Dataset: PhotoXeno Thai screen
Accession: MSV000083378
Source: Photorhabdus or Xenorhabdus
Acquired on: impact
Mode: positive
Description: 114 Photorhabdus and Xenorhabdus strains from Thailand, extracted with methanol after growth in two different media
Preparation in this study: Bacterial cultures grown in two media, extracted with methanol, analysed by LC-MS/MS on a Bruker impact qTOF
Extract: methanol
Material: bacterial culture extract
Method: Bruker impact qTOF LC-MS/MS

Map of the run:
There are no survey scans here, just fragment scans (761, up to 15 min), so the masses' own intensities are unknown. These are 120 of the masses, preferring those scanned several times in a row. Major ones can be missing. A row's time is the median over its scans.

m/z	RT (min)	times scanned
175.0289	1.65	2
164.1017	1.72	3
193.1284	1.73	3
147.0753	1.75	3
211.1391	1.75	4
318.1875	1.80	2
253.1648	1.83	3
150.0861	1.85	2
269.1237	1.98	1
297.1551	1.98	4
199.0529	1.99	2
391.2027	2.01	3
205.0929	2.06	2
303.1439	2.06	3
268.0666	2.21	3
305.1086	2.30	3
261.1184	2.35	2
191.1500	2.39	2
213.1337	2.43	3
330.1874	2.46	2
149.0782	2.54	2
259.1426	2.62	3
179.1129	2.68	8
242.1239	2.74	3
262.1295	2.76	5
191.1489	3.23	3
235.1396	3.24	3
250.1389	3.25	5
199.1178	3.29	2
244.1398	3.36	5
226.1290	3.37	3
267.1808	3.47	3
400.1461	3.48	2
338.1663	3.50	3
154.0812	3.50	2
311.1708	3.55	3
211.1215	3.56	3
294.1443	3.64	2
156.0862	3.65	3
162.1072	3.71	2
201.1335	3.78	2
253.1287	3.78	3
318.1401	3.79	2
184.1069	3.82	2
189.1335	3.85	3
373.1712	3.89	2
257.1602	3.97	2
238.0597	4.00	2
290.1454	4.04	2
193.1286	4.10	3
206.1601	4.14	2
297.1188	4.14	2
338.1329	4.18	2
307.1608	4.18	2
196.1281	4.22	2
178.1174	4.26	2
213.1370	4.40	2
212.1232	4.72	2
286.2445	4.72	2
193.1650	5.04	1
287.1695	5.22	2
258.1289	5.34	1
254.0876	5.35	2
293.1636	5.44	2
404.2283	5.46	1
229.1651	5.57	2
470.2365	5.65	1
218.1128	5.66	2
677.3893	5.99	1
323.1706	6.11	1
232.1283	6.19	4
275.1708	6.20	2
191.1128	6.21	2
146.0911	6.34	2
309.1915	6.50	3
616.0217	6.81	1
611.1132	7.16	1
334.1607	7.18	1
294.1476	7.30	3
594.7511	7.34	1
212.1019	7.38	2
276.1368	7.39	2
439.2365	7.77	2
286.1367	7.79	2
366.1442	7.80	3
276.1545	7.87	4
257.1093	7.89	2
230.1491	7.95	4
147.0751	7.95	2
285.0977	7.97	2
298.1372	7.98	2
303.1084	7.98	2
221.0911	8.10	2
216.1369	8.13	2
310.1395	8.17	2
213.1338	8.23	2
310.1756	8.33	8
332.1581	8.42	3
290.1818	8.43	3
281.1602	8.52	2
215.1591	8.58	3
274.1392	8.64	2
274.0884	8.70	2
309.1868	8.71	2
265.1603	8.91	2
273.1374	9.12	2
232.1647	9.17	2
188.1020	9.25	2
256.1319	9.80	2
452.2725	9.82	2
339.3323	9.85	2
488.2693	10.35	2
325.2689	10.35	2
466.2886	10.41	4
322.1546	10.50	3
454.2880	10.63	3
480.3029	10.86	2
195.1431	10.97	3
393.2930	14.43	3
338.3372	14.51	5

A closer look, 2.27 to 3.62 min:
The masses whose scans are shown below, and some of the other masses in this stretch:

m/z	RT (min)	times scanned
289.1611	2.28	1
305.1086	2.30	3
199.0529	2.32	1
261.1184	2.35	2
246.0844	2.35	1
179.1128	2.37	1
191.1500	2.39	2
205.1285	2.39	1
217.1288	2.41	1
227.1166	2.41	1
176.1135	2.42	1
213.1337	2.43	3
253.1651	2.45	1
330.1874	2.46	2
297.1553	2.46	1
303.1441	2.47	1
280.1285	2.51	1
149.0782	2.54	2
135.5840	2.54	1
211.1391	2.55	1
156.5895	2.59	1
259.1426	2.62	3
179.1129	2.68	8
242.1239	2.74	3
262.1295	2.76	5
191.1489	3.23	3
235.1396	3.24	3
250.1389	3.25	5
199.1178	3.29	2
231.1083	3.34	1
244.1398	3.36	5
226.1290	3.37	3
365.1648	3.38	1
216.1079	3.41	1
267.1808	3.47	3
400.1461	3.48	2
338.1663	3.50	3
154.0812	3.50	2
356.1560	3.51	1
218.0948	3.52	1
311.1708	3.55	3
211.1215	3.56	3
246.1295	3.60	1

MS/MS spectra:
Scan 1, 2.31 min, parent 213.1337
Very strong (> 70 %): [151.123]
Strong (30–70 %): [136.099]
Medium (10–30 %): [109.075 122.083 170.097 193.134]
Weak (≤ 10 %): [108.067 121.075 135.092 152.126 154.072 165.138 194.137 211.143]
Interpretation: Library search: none. Ranked ion formulas (unconfirmed): C9H17N4O2+ 0.47. Low-mass fragments fit 165.138 C10H17N2+, 151.123 C9H15N2+.

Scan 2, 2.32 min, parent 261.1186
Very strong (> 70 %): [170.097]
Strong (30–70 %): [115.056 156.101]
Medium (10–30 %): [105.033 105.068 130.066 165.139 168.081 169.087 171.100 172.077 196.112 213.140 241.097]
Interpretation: Tentatively cyclo(tyrosyl-prolyl), O=C1NC(Cc2ccc(O)cc2)C(=O)N2CCCC12 or a related isomer (C14H16N2O3, [M+H]+). This scan alone may not settle the call.
Fragment ions:
105.033: C7H5O+
105.068: C8H9+
130.066: C9H8N+
156.101: C8H14NO2+
168.081: C12H10N+ loss of C2H7NO3
170.097: C12H12N+ loss of C2H5NO3
172.077: C11H10NO+ loss of C3H7NO2

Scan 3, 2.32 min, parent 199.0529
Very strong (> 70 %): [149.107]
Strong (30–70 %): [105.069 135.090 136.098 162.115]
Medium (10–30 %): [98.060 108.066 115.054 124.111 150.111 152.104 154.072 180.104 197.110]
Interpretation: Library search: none. No confident formula.

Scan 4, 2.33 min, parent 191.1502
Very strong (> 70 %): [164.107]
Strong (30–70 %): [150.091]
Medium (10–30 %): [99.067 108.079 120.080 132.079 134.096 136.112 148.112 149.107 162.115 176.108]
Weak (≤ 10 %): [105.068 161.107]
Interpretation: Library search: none. No confident formula.

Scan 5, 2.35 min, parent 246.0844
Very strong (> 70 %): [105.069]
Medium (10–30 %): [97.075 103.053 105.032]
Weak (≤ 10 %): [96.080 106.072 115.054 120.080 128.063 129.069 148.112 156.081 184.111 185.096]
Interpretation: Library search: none. Ranked ion formulas (unconfirmed): C12H12N3O3+ 0.13.

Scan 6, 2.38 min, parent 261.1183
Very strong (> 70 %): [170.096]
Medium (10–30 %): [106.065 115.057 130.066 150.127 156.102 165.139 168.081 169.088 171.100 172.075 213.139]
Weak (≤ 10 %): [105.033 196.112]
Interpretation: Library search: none. No confident formula.

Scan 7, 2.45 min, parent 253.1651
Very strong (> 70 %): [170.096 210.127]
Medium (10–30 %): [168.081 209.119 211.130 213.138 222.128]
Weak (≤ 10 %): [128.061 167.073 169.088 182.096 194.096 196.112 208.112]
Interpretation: C17H21N2+; most likely C17H20N2 as [M+H]+. No structure assigned.
Fragment ions:
168.081: C12H10N+ loss of C5H11N
170.096: C12H12N+ loss of C5H9N
182.096: C13H12N+ loss of C4H9N
194.096: C14H12N+ loss of C3H9N
196.112: C14H14N+ loss of C3H7N
208.112: C15H14N+ loss of C2H7N
210.127: C15H16N+ loss of C2H5N
213.138: C14H17N2+ loss of C3H4
222.128: C16H16N+ loss of CH5N

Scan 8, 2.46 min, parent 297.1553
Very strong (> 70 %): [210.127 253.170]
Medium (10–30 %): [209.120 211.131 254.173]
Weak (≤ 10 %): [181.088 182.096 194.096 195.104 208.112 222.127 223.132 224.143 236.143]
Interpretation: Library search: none. Ranked ion formulas (unconfirmed): C18H21N2O2+ 0.17.

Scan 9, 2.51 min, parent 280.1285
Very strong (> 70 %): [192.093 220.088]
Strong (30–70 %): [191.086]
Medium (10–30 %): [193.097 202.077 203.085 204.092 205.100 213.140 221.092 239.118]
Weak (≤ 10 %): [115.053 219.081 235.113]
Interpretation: Likely calcium adduct ion: CaC12H25O3Na+.

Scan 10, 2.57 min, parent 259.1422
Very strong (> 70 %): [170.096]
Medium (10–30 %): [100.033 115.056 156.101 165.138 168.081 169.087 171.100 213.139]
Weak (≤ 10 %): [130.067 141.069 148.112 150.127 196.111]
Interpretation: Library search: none. Ranked ion formulas (unconfirmed): C15H19N2O2+ 0.84. Top candidate: [M+H]+ of C15H18N2O2. Assuming C15H19N2O2+: fragment formulas: 213.139 C14H17N2+, 196.111 C14H14N+, 170.096 C12H12N+, 168.081 C12H10N+, 156.101 C8H14NO2+, 150.127 C10H16N+, 148.112 C10H14N+, 141.069 C11H9+. Losses from the precursor: CH2O2 to 213.139, C3H9NO2 to 168.081.

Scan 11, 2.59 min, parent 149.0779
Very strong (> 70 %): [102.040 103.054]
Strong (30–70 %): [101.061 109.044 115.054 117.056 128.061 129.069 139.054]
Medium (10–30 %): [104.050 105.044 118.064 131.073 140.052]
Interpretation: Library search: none. No confident formula.

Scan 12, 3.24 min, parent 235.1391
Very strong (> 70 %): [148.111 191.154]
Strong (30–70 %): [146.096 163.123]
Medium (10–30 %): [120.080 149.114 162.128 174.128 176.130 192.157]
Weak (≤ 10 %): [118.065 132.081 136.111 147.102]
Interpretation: C13H19N2O2+; most likely C13H18N2O2 as [M+H]+. No structure assigned.
Fragment ions:
118.065: C8H8N+
120.080: C8H10N+
132.081: C9H10N+
136.111: C9H14N+ loss of C4H5NO2
146.096: C10H12N+ loss of C3H7NO2
148.111: C10H14N+ loss of C3H5NO2
162.128: C11H16N+ loss of C2H3NO2
163.123: C10H15N2+ loss of C3H4O2
174.128: C12H16N+ loss of CH3NO2
191.154: C12H19N2+ loss of CO2

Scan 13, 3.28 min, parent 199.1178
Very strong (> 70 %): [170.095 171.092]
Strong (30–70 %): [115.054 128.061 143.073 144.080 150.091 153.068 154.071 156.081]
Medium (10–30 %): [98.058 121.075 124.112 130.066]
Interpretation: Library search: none. No confident formula.

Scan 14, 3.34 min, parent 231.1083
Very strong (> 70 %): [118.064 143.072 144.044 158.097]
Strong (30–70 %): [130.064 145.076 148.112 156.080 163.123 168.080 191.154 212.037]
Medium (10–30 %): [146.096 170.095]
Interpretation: C13H15N2O2+; most likely C13H14N2O2 as [M+H]+. No structure assigned.
Fragment ions:
118.064: C8H8N+
130.064: C9H8N+
144.044: C9H6NO+ loss of C4H9NO
145.076: C9H9N2+ loss of C4H6O2
146.096: C10H12N+ loss of C3H3NO2
148.112: C10H14N+ loss of C3HNO2
156.080: C11H10N+ loss of C2H5NO2
158.097: C11H12N+ loss of C2H3NO2
168.080: C12H10N+ loss of CH5NO2
170.095: C12H12N+ loss of CH3NO2

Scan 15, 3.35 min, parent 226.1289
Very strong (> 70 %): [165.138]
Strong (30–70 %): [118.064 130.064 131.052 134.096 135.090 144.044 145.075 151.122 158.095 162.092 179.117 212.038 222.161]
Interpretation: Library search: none. No confident formula. Low-mass fragments fit 165.138 C10H17N2+.

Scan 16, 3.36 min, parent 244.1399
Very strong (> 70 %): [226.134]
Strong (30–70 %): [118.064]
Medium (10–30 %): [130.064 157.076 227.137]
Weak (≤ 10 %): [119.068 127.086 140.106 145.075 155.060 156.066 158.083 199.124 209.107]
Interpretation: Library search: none. Ranked ion formulas (unconfirmed): C14H18N3O+ 0.09.

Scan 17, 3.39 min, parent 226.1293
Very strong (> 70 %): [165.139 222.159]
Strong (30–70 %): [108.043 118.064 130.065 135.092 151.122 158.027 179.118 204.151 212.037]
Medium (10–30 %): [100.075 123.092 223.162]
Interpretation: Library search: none. No confident formula. Low-mass fragments fit 165.139 C10H17N2+, 123.092 C7H11N2+.

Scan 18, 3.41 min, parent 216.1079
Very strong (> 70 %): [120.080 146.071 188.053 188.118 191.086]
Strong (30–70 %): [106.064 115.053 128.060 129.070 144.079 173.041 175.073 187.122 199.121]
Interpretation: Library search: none. No confident formula.

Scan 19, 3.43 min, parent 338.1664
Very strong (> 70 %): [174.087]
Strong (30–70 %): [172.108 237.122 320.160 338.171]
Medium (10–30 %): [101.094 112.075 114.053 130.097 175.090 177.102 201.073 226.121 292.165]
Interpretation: C14H25N3NaO5+; most likely C14H25N3O5 as [M+Na]+. No structure assigned. Another ion of the same compound would help confirm this.
Fragment ions:
101.094: C6H13O+
112.075: C6H10NO+
130.097: C5H12N3O+
177.102: C10H13N2O+
320.160: C14H23N3NaO4+ loss of H2O
338.171: C14H25N3NaO5+ (precursor)

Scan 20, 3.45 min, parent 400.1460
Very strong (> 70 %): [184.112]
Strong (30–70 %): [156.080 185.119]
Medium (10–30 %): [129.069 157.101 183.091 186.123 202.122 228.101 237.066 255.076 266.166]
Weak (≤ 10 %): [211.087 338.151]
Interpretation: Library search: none. Ranked ion formulas (unconfirmed): C20H22N3O6+ 0.13.

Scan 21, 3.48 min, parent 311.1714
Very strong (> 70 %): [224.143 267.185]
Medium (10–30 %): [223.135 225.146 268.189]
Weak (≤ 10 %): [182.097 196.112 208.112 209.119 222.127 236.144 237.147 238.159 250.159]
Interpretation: Ion formula probably C19H23N2O2+.
Fragment ions:
224.143: C16H18N+ loss of C3H5NO2
236.144: C17H18N+ loss of C2H5NO2
267.185: C18H23N2+ loss of CO2

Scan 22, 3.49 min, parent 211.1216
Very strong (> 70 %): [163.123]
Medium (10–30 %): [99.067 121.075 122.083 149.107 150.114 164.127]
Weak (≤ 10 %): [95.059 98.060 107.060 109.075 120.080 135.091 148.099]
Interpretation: Ion formula probably C14H15N2+. This scan alone may not settle the call.

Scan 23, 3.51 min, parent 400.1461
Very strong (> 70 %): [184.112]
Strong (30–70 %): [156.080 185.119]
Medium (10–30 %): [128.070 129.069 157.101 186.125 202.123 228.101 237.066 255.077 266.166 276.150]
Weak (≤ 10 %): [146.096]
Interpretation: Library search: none. Ranked ion formulas (unconfirmed): C20H22N3O6+ 0.15.

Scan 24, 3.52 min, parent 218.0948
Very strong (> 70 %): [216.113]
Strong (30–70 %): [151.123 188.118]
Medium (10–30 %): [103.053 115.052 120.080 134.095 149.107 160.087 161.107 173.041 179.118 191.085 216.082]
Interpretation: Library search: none. No confident formula. Losses from the precursor: HCN to 191.085.

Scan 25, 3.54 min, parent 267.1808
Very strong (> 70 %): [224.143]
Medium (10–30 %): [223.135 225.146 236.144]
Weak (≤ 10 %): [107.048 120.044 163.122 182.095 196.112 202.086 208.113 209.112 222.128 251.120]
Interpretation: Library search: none. Ranked ion formulas (unconfirmed): C18H23N2+ 0.24.

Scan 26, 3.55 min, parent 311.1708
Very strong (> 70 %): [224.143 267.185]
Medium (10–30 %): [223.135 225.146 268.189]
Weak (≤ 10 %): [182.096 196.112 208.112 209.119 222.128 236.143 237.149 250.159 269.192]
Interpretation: Ion formula probably C19H23N2O2+.
Fragment ions:
224.143: C16H18N+ loss of C3H5NO2
236.143: C17H18N+ loss of C2H5NO2
267.185: C18H23N2+ loss of CO2

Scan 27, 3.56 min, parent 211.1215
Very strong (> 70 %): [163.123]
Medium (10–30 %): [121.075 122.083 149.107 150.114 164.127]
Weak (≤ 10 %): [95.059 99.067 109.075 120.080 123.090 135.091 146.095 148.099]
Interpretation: Ion formula probably C14H15N2+. This scan alone may not settle the call.

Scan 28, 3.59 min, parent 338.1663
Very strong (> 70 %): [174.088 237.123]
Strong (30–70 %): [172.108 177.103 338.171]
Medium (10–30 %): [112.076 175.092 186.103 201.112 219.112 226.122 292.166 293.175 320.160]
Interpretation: C14H25N3NaO5+; most likely C14H25N3O5 as [M+Na]+. No structure assigned. Class: Carboxylic acids and derivatives. Another ion of the same compound would help confirm this.
Fragment ions:
112.076: C6H10NO+
177.103: C10H13N2O+
186.103: C11H12N3+
201.112: C10H17O4+
219.112: C12H15N2O2+
237.123: C12H17N2O3+

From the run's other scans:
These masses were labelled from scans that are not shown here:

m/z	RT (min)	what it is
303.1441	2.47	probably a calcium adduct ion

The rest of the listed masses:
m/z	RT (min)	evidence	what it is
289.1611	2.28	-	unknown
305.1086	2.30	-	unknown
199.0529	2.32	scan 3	unknown
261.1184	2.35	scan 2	tentatively cyclo(tyrosyl-prolyl) or an isomer, C14H16N2O3 [M+H]+
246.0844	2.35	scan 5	unknown
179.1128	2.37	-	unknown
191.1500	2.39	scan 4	unknown
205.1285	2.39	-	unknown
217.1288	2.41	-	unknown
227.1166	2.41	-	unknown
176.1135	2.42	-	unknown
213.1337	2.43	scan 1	unknown
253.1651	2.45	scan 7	probably C17H20N2 [M+H]+
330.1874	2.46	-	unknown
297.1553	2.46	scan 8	unknown
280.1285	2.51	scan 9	probably a calcium adduct ion
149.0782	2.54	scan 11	unknown
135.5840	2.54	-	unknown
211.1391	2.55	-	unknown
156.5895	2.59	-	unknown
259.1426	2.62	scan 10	unknown
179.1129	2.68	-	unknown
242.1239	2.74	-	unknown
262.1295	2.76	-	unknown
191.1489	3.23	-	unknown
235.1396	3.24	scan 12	probably C13H18N2O2 [M+H]+
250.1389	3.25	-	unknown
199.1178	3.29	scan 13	unknown
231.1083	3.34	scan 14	probably C13H14N2O2 [M+H]+
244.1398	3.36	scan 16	unknown
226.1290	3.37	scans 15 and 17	unknown
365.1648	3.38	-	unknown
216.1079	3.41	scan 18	unknown
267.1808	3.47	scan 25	unknown
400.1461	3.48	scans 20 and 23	unknown
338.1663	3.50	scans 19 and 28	probably C14H25N3O5 [M+Na]+
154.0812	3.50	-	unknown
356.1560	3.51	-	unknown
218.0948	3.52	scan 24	unknown
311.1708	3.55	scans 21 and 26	tentatively C19H23N2O2+
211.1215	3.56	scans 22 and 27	tentatively C14H15N2+
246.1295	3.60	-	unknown